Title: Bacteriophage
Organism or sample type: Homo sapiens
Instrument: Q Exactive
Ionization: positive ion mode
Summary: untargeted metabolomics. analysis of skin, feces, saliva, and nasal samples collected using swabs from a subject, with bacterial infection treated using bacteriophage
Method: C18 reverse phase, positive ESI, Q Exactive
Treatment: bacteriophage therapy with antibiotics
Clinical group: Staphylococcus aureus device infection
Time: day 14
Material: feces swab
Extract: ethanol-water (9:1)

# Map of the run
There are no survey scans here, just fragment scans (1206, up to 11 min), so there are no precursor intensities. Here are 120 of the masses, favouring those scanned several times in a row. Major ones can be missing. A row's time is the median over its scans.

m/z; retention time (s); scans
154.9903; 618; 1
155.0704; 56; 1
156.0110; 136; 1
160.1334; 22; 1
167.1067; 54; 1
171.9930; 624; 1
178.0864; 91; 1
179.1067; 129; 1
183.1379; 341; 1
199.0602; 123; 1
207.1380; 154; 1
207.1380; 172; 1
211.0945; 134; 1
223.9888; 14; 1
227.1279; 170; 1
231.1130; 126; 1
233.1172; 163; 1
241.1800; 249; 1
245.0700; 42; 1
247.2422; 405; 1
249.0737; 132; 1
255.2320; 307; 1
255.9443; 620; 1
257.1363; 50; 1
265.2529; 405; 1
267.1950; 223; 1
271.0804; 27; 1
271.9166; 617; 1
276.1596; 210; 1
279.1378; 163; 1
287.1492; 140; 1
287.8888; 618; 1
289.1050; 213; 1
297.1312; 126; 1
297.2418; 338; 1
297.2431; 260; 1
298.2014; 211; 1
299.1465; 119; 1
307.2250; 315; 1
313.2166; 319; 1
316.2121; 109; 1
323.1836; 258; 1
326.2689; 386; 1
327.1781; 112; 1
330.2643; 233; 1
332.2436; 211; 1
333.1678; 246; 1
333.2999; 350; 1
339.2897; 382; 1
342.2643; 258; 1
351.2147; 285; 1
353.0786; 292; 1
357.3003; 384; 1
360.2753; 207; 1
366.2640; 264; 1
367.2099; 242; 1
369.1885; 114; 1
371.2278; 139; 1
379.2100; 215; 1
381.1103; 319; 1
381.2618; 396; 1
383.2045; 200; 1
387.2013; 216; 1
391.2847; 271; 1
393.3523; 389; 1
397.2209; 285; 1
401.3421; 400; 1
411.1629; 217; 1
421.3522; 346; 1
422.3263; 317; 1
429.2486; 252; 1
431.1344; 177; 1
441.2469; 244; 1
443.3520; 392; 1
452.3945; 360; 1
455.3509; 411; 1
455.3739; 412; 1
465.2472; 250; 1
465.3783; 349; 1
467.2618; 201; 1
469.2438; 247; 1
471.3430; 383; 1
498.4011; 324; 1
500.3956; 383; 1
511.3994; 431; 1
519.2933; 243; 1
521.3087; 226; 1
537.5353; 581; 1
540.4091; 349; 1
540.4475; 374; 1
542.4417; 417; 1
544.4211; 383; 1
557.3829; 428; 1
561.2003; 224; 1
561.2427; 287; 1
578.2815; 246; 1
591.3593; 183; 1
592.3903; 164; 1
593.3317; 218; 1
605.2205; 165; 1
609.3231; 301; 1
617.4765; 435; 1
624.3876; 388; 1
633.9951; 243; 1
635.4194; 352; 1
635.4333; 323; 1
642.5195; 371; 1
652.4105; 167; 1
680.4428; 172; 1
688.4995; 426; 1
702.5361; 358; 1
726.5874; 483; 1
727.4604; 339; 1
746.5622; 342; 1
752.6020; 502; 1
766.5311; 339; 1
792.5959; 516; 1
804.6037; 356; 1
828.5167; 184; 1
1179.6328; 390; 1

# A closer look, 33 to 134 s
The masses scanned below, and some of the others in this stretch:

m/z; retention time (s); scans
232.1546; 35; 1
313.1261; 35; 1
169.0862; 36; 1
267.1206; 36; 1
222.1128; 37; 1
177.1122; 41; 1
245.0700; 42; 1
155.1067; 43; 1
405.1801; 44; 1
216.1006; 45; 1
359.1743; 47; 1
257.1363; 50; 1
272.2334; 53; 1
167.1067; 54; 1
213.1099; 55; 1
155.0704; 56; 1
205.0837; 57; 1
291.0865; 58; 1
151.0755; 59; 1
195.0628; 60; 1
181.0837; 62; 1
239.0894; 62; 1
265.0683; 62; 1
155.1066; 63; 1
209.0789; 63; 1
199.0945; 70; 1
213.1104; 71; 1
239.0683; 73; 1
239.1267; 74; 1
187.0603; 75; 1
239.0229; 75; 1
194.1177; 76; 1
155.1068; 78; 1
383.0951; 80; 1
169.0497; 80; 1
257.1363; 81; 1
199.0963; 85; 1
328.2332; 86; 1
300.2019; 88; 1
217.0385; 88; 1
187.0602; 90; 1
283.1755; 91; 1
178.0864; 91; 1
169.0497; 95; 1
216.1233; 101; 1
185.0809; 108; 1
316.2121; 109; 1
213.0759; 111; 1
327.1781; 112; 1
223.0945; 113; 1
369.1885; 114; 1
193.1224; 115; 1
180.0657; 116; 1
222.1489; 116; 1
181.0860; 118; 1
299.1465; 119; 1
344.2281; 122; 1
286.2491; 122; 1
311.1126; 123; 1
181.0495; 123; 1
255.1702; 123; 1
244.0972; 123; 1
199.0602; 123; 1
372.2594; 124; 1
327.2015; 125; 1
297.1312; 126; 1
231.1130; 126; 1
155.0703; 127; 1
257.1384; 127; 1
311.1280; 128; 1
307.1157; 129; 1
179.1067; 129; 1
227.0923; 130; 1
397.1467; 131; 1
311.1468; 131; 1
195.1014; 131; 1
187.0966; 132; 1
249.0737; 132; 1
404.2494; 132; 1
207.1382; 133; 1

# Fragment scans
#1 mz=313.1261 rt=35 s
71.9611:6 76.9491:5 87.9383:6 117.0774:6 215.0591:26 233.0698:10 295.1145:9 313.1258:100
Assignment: Best ion formula, uncertain: C13H22NaO7+. Another ion of the same compound would help confirm this.

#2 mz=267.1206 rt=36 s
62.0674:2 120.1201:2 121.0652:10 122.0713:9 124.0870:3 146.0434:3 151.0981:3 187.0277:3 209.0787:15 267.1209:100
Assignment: Best ion formula, uncertain: C12H20NaO5+. A better scan would help confirm this.
Fragment ions: 267.1209 C12H20NaO5+ (precursor); 209.0787 C9H14NaO4+ (loss of C3H6O); 121.0652 C8H9O+

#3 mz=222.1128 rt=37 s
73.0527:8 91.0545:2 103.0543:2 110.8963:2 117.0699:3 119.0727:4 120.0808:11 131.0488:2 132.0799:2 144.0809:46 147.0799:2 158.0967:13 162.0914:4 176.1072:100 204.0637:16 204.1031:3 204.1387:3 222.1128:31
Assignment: Ion formula C12H16NO3+; adduct and structure open. Class: Carboxylic acids and derivatives.
Candidates for C12H17NO4 [M+H-H2O]+, with the chance of each: CC(NC(Cc1ccccc1)C(=O)O)C(O)O, p=0.18; not listed, p=0.82
Fragment ions: 222.1128 C12H16NO3+ (precursor); 176.1072 C11H14NO+ (loss of CH2O2); 162.0914 C10H12NO+ (loss of C2H4O2); 158.0967 C11H12N+ (loss of CH2O2 + H2O); 144.0809 C10H10N+ (loss of C2H6O3); 120.0808 C8H10N+

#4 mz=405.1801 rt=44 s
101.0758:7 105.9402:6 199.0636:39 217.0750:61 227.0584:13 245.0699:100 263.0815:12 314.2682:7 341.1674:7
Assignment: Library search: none. Ranked ion formulas (unconfirmed): C16H29N4O6S+, score 0.14.

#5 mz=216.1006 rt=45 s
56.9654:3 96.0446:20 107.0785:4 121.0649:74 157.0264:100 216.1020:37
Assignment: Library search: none. No formula scored well. Precursor loses C3H9N to 157.0264. Low-mass fragments fit 121.0649 C8H9O+, 96.0446 C5H6NO+.

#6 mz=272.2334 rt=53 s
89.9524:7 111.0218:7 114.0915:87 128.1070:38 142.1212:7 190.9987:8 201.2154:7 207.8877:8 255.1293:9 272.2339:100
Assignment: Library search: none. Ranked ion formulas (unconfirmed): C14H30N3O2+, score 0.16. Low-mass fragments fit 128.1070 C7H14NO+, 114.0915 C6H12NO+.

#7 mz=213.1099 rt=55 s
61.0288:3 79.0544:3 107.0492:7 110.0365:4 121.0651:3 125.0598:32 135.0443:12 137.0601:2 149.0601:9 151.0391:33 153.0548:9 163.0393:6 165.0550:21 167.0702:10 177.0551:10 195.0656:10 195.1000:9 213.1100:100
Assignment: Best ion formula, uncertain: C9H18NaO4+. This spectrum alone may not be enough to confirm it.

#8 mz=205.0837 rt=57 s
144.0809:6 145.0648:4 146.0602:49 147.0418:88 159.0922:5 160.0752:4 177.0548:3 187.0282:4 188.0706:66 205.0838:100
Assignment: Best ion formula, uncertain: C10H14NaO3+. A better scan would help confirm this.

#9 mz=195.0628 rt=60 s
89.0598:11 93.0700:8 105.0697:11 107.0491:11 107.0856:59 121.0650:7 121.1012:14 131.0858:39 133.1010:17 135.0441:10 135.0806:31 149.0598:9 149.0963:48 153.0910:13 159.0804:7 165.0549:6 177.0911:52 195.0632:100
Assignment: Best ion formula, uncertain: C8H12NaO4+.

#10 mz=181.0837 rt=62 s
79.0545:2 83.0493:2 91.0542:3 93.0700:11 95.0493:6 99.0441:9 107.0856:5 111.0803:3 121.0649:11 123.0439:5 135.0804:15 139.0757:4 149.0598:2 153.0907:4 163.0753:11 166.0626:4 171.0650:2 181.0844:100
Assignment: Best ion formula, uncertain: C8H14NaO3+. Another ion of the same compound would help confirm this.
Fragment ions: 181.0844 C8H14NaO3+ (precursor); 139.0757 C8H11O2+; 121.0649 C8H9O+; 111.0803 C7H11O+ (loss of CH3NaO2); 107.0856 C8H11+; 99.0441 C5H7O2+ (loss of C3H7NaO); 95.0493 C6H7O+; 93.0700 C7H9+; 91.0542 C7H7+; 83.0493 C5H7O+ (loss of C3H7NaO2); 79.0545 C6H7+

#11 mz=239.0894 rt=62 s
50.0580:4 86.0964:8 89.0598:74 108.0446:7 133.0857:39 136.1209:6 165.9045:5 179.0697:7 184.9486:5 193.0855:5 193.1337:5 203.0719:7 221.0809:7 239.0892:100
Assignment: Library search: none. No formula scored well. Low-mass fragments fit 133.0857 C6H13O3+, 108.0446 C6H6NO+, 89.0598 C4H9O2+, 86.0964 C5H12N+. Commonly read as 133.0857 (polyethylene glycol unit), 89.0598 (polyethylene glycol unit), though other structures fit.

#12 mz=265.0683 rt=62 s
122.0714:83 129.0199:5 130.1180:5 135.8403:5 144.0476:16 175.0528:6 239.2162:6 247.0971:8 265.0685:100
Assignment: Ion formula C11H14NaO6+; adduct and structure open. Another ion of the same compound would help confirm this.

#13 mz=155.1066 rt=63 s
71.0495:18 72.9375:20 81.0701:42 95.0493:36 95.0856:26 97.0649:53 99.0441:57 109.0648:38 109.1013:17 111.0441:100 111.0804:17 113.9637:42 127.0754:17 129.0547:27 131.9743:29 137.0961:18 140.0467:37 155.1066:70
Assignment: C9H15O2+; most likely C9H14O2 as [M+H]+. No structure assigned.
Fragment ions: 155.1066 C9H15O2+ (precursor); 137.0961 C9H13O+ (loss of H2O); 127.0754 C7H11O2+ (loss of C2H4); 111.0804 C7H11O+ (loss of C2H4O); 111.0441 C6H7O2+ (loss of C3H8); 109.1013 C8H13+ (loss of CH2O2); 109.0648 C7H9O+ (loss of C2H6O); 99.0441 C5H7O2+ (loss of C4H8); 97.0649 C6H9O+ (loss of C3H6O); 95.0856 C7H11+ (loss of C2H4O2); 95.0493 C6H7O+ (loss of C3H8O); 81.0701 C6H9+ (loss of C3H6O2); 71.0495 C4H7O+ (loss of C5H8O)

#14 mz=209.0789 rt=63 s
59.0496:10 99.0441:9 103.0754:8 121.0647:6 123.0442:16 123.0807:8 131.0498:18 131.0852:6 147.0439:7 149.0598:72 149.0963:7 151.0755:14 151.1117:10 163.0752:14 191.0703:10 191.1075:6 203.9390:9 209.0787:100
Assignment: Best ion formula, uncertain: C9H14NaO4+. A better scan would help confirm this.
Fragment ions: 209.0787 C9H14NaO4+ (precursor); 151.0755 C9H11O2+; 149.0598 C9H9O2+; 131.0498 C9H7O+; 123.0807 C8H11O+ (loss of CH3NaO3); 123.0442 C7H7O2+; 121.0647 C8H9O+; 103.0754 C5H11O2+; 99.0441 C5H7O2+; 59.0496 C3H7O+

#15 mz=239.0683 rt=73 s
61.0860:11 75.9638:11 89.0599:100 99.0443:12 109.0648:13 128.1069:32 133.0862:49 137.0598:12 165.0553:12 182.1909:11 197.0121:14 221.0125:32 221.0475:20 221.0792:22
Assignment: Best ion formula, uncertain: C10H16KO4+. Another ion of the same compound would help confirm this.
Fragment ions: 137.0598 C8H9O2+; 133.0862 C6H13O3+; 109.0648 C7H9O+; 99.0443 C5H7O2+; 89.0599 C4H9O2+

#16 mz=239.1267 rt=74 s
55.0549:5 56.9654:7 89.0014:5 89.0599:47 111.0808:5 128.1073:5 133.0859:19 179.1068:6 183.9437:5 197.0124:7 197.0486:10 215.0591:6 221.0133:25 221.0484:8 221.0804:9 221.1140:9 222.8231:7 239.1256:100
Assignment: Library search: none. No formula scored well. Low-mass fragments fit 133.0859 C6H13O3+, 128.1073 C7H14NO+, 111.0808 C7H11O+, 89.0599 C4H9O2+. Commonly read as 133.0859 (polyethylene glycol unit), 89.0599 (polyethylene glycol unit), though other structures fit.

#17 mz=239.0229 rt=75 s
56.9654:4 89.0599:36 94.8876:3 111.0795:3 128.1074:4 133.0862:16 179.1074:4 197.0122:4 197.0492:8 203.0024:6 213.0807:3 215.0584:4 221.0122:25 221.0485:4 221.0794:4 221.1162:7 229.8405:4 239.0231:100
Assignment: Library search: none. No formula scored well. Precursor loses H2O to 221.0122, 2 H2O to 203.0024, C2H2O to 197.0122. Low-mass fragments fit 89.0599 C4H9O2+. Commonly read as 89.0599 (polyethylene glycol unit), though other structures fit.

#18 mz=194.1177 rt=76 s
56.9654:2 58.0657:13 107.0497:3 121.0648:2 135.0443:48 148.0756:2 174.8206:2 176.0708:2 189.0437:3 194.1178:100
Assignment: C11H16NO2+; most likely C11H16NO2 as [M]+. No structure assigned.
Candidates for C11H16NO2 [M]+, with the chance of each: (4-carboxyphenyl)methyl-trimethylazanium, C[N+](C)(C)Cc1ccc(C(=O)O)cc1, p=0.50; (3-carboxyphenyl)methyl-trimethylazanium, C[N+](C)(C)Cc1cccc(C(=O)O)c1, p=0.06; not listed, p=0.44
Fragment ions: 194.1178 C11H16NO2+ (precursor); 148.0756 C9H10NO+ (loss of C2H6O); 135.0443 C8H7O2+ (loss of C3H9N); 107.0497 C7H7O+ (loss of C4H9NO); 58.0657 C3H8N+

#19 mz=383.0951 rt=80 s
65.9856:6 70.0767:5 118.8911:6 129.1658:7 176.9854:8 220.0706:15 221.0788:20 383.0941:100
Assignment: Best ion formula, uncertain: C15H20NaO10+.
Fragment ions: 383.0941 C15H20NaO10+ (precursor); 221.0788 C10H14NaO4+; 220.0706 C10H13NaO4+•

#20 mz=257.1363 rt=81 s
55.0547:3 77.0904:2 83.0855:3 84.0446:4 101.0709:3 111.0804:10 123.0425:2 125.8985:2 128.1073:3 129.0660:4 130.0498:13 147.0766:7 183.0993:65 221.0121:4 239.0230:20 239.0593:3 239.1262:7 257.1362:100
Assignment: C11H22NaO5+; most likely C11H22O5 as [M+Na]+. No structure assigned.
Fragment ions: 257.1362 C11H22NaO5+ (precursor); 239.1262 C11H20NaO4+ (loss of H2O); 183.0993 C8H16NaO3+ (loss of C3H6O2); 111.0804 C7H11O+; 83.0855 C6H11+; 55.0547 C4H7+

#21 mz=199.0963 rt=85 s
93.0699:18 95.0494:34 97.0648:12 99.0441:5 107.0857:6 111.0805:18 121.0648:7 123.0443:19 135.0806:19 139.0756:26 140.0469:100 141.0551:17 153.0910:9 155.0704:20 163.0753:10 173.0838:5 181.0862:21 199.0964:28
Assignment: Best ion formula, uncertain: C10H15O4+. A better scan would help confirm this.
Fragment ions: 199.0964 C10H15O4+ (precursor); 181.0862 C10H13O3+ (loss of H2O); 163.0753 C10H11O2+ (loss of 2 H2O); 155.0704 C8H11O3+ (loss of C2H4O); 153.0910 C9H13O2+ (loss of CH2O2); 141.0551 C7H9O3+ (loss of C3H6O); 140.0469 C7H8O3+•; 139.0756 C8H11O2+ (loss of C2H4O2); 135.0806 C9H11O+ (loss of CH2O2 + H2O); 123.0443 C7H7O2+ (loss of C3H8O2); 121.0648 C8H9O+ (loss of C2H6O3); 111.0805 C7H11O+ (loss of C3H4O3); 107.0857 C8H11+ (loss of C2H4O4); 99.0441 C5H7O2+; 97.0648 C6H9O+; 95.0494 C6H7O+; 93.0699 C7H9+

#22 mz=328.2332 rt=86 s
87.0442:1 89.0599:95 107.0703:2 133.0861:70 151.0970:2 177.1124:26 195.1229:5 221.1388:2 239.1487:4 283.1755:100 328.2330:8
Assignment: Tentatively CCOCCOCCOCCOCCOCCOCCO (C14H30O7, [M+NH4]+). Class: Organooxygen compounds.
Candidates for C14H30O7 [M+NH4]+, with the chance of each: CCOCCOCCOCCOCCOCCOCCO, p=0.63; not listed, p=0.37
Fragment ions: 328.2330 C14H34NO7+ (precursor); 283.1755 C12H27O7+ (loss of C2H7N); 195.1229 C8H19O5+; 177.1124 C8H17O4+; 133.0861 C6H13O3+; 89.0599 C4H9O2+

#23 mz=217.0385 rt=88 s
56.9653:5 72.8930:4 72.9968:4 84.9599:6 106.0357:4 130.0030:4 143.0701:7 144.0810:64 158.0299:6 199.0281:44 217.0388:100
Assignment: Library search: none. No formula scored well. Precursor loses H2O to 199.0281. Low-mass fragments fit 143.0701 C7H11O3+.

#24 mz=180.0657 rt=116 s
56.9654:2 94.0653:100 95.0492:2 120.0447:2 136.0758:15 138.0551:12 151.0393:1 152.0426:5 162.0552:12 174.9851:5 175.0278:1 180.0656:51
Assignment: Neutral formula C9H9NO3 ([M+H]+); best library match 4-Acetamidobenzoic acid, SMILES O=C(O)c1ccc(NC(C)=O)cc1.
Fragment ions: 180.0656 C9H10NO3+ (precursor); 162.0552 C9H8NO2+ (loss of H2O); 138.0551 C7H8NO2+ (loss of C2H2O); 136.0758 C8H10NO+ (loss of CO2); 120.0447 C7H6NO+ (loss of C2H4O2); 94.0653 C6H8N+ (loss of C3H2O3)

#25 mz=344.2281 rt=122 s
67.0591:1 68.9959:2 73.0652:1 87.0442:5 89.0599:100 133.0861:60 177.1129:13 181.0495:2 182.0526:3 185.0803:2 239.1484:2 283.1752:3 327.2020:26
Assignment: Best structure, with high confidence: heptaethylene glycol, OCCOCCOCCOCCOCCOCCOCCO (C14H30O8, [M+NH4]+).
Candidates for C14H30O8 [M+NH4]+, with the chance of each: heptaethylene glycol, OCCOCCOCCOCCOCCOCCOCCO, p=0.96; not listed, p=0.04
Fragment ions: 327.2020 C14H31O8+ (loss of NH3); 177.1129 C8H17O4+ (piece *CCOCCOCCOCCO); 133.0861 C6H13O3+ (piece *CCOCCOCCO); 89.0599 C4H9O2+ (piece *CCOCCO); 87.0442 C4H7O2+

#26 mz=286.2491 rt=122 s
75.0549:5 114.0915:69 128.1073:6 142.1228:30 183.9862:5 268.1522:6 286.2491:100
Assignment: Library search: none. Ranked ion formulas (unconfirmed): C15H32N3O2+, score 0.70. Top candidate: [M+H]+ of C15H31N3O2. Under C15H32N3O2+: fragment formulas: 142.1228 C8H16NO+, 128.1073 C7H14NO+, 114.0915 C6H12NO+, 75.0549 C2H7N2O+.

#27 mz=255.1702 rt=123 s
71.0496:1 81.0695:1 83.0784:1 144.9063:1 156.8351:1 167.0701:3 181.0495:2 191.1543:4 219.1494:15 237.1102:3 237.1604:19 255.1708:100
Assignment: C13H23N2O3+; most likely C13H22N2O3 as [M+H]+. No structure assigned.
Candidates for C13H22N2O3 [M+H]+, with the chance of each: O=C(O)CCCCCCCCC(O)c1cnc[nH]1 (in silico), p=0.11; not listed, p=0.89
Fragment ions: 255.1708 C13H23N2O3+ (precursor); 237.1604 C13H21N2O2+ (loss of H2O); 219.1494 C13H19N2O+ (loss of 2 H2O); 191.1543 C12H19N2+ (loss of CH2O2 + H2O); 167.0701 C9H11O3+ (loss of C4H12N2); 81.0695 C6H9+; 71.0496 C4H7O+

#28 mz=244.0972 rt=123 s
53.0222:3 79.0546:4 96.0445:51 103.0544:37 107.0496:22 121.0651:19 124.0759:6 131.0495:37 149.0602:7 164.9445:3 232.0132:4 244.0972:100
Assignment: Ion formula C14H14NO3+; adduct and structure open. Class: Phenylpropanoic acids.
Fragment ions: 244.0972 C14H14NO3+ (precursor); 149.0602 C9H9O2+ (loss of C5H5NO); 131.0495 C9H7O+; 124.0759 C7H10NO+; 121.0651 C8H9O+; 107.0496 C7H7O+; 103.0544 C8H7+; 96.0445 C5H6NO+; 79.0546 C6H7+

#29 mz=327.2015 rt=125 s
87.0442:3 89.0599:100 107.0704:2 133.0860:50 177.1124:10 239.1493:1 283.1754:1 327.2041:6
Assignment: Elutes with scan 25, and together they fit one molecule, C14H30O8, as [M+NH4]+ there and [M+H]+ here. The ion is then C14H31O8+.
Fragment ions: 327.2041 C14H31O8+ (precursor); 177.1124 C8H17O4+; 133.0860 C6H13O3+; 89.0599 C4H9O2+

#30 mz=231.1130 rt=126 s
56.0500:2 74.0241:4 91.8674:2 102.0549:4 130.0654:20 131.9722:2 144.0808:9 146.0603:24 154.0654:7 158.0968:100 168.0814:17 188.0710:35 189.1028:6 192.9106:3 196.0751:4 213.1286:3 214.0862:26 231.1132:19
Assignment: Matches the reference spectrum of Tetrahydroharman-3-carboxylic acid. Formula C13H14N2O2, ion [M+H]+, structure CC1NC(C(=O)O)Cc2c1[nH]c1ccccc21. Isomers are not excluded. Compound class: Harmala alkaloids.
Fragment ions: 231.1132 C13H15N2O2+ (precursor); 214.0862 C13H12NO2+ (loss of NH3); 196.0751 C13H10NO+ (loss of H2O + NH3); 188.0710 C11H10NO2+ (loss of C2H5N); 168.0814 C12H10N+ (loss of CH5NO2); 158.0968 C11H12N+ (loss of C2H3NO2); 154.0654 C11H8N+ (loss of C2H7NO2); 146.0603 C9H8NO+ (loss of C4H7NO); 144.0808 C10H10N+ (loss of C3H5NO2); 130.0654 C9H8N+ indolylmethyl (quinolinium); 102.0549 C4H8NO2+; 74.0241 C2H4NO2+; 56.0500 C3H6N+

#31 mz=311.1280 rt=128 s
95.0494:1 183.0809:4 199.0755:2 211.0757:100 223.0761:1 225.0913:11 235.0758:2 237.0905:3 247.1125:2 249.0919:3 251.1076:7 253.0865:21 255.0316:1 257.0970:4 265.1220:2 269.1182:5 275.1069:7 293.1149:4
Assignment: Ion formula C19H19O4+; adduct and structure open.
Fragment ions: 275.1069 C19H15O2+ (loss of 2 H2O); 269.1182 C17H17O3+ (loss of C2H2O); 253.0865 C16H13O3+ (loss of C3H6O); 251.1076 C17H15O2+ (loss of C2H4O2); 225.0913 C15H13O2+ (loss of C4H6O2); 211.0757 C14H11O2+

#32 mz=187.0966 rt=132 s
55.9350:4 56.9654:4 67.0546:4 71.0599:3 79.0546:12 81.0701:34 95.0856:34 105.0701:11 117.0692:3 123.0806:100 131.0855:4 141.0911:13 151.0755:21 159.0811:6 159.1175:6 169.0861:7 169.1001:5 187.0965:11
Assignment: Ion formula C9H15O4+; adduct and structure open.
Fragment ions: 187.0965 C9H15O4+ (precursor); 169.0861 C9H13O3+ (loss of H2O); 151.0755 C9H11O2+ (loss of 2 H2O); 141.0911 C8H13O2+ (loss of CH2O2); 123.0806 C8H11O+ (loss of CH2O2 + H2O); 105.0701 C8H9+; 95.0856 C7H11+ (loss of C2H4O4); 81.0701 C6H9+; 79.0546 C6H7+

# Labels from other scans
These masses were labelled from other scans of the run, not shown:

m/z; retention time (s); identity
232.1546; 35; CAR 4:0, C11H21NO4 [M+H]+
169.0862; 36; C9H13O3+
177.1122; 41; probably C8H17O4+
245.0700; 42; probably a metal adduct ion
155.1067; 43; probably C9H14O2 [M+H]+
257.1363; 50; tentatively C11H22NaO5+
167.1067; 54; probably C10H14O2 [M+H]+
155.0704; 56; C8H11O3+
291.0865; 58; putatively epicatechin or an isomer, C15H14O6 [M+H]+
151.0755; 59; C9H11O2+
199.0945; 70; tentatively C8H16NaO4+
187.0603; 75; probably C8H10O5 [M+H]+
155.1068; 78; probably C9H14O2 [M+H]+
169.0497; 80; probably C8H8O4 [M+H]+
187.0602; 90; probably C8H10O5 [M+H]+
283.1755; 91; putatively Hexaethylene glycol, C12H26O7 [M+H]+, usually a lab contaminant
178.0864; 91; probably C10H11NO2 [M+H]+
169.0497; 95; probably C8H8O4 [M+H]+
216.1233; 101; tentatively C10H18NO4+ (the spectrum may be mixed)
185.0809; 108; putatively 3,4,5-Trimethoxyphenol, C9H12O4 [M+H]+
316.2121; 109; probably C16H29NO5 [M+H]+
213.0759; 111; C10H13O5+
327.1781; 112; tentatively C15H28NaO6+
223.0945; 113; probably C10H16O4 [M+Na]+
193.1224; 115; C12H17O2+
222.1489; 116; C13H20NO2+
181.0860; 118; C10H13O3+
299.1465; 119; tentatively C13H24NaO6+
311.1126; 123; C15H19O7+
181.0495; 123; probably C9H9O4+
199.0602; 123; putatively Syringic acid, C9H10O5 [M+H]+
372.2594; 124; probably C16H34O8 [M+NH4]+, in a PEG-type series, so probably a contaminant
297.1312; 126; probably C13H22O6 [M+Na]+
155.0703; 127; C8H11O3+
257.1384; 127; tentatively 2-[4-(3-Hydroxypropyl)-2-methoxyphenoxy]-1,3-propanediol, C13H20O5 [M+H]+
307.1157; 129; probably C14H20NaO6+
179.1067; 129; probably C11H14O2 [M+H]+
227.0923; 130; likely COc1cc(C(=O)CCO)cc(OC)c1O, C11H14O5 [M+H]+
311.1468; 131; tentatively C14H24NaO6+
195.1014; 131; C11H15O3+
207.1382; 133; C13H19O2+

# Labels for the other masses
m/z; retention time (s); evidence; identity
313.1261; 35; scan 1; tentatively C13H22NaO7+
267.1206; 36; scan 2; tentatively C12H20NaO5+
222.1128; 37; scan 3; C12H16NO3+
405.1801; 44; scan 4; unknown
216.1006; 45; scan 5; unknown
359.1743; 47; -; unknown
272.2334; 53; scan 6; unknown
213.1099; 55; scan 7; tentatively C9H18NaO4+
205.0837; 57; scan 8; tentatively C10H14NaO3+
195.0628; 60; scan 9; tentatively C8H12NaO4+
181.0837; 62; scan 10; tentatively C8H14NaO3+
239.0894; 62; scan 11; unknown
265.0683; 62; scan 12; probably C11H14NaO6+
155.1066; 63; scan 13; probably C9H14O2 [M+H]+
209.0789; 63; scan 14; tentatively C9H14NaO4+
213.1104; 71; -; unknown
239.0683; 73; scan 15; tentatively C10H16KO4+
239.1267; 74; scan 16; unknown
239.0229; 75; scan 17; unknown
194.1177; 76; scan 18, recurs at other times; probably C11H16NO2 [M]+ (perhaps background, or a peak's tail)
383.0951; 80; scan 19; tentatively C15H20NaO10+
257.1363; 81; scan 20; probably C11H22O5 [M+Na]+
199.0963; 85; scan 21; tentatively C10H15O4+
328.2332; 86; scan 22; tentatively CCOCCOCCOCCOCCOCCOCCO, C14H30O7 [M+NH4]+, usually a lab contaminant
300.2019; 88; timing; probably [M+NH4]+ of the molecule that gives 283.1755 (putatively Hexaethylene glycol), usually a lab contaminant
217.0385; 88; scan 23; unknown
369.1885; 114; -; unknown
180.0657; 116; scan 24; putatively 4-Acetamidobenzoic acid, C9H9NO3 [M+H]+
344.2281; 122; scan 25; heptaethylene glycol, C14H30O8 [M+NH4]+, usually a lab contaminant
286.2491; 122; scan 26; unknown
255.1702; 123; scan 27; probably C13H22N2O3 [M+H]+
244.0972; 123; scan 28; C14H14NO3+
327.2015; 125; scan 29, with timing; probably [M+H]+ of the molecule that gives 344.2281 (heptaethylene glycol), usually a lab contaminant
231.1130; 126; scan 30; putatively Tetrahydroharman-3-carboxylic acid, C13H14N2O2 [M+H]+
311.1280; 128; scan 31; C19H19O4+
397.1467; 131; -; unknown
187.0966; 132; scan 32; C9H15O4+
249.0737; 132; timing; probably [M+Na]+ of the molecule that gives 227.0923 (likely COc1cc(C(=O)CCO)cc(OC)c1O)
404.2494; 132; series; probably an ethoxylated polymer, in a series 44.026 Da apart in neutral mass

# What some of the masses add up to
- At 91 s, 2 masses probably come from one molecule, putatively Hexaethylene glycol (C12H26O7), usually a lab contaminant: 283.1755 [M+H]+ and 300.2019 [M+NH4]+.
- At 122 s, 2 masses probably come from one molecule, heptaethylene glycol (C14H30O8), usually a lab contaminant: 344.2281 [M+NH4]+ and 327.2015 [M+H]+.
- At 130 s, 2 masses probably come from one molecule, likely COc1cc(C(=O)CCO)cc(OC)c1O (C11H14O5): 227.0923 [M+H]+ and 249.0737 [M+Na]+.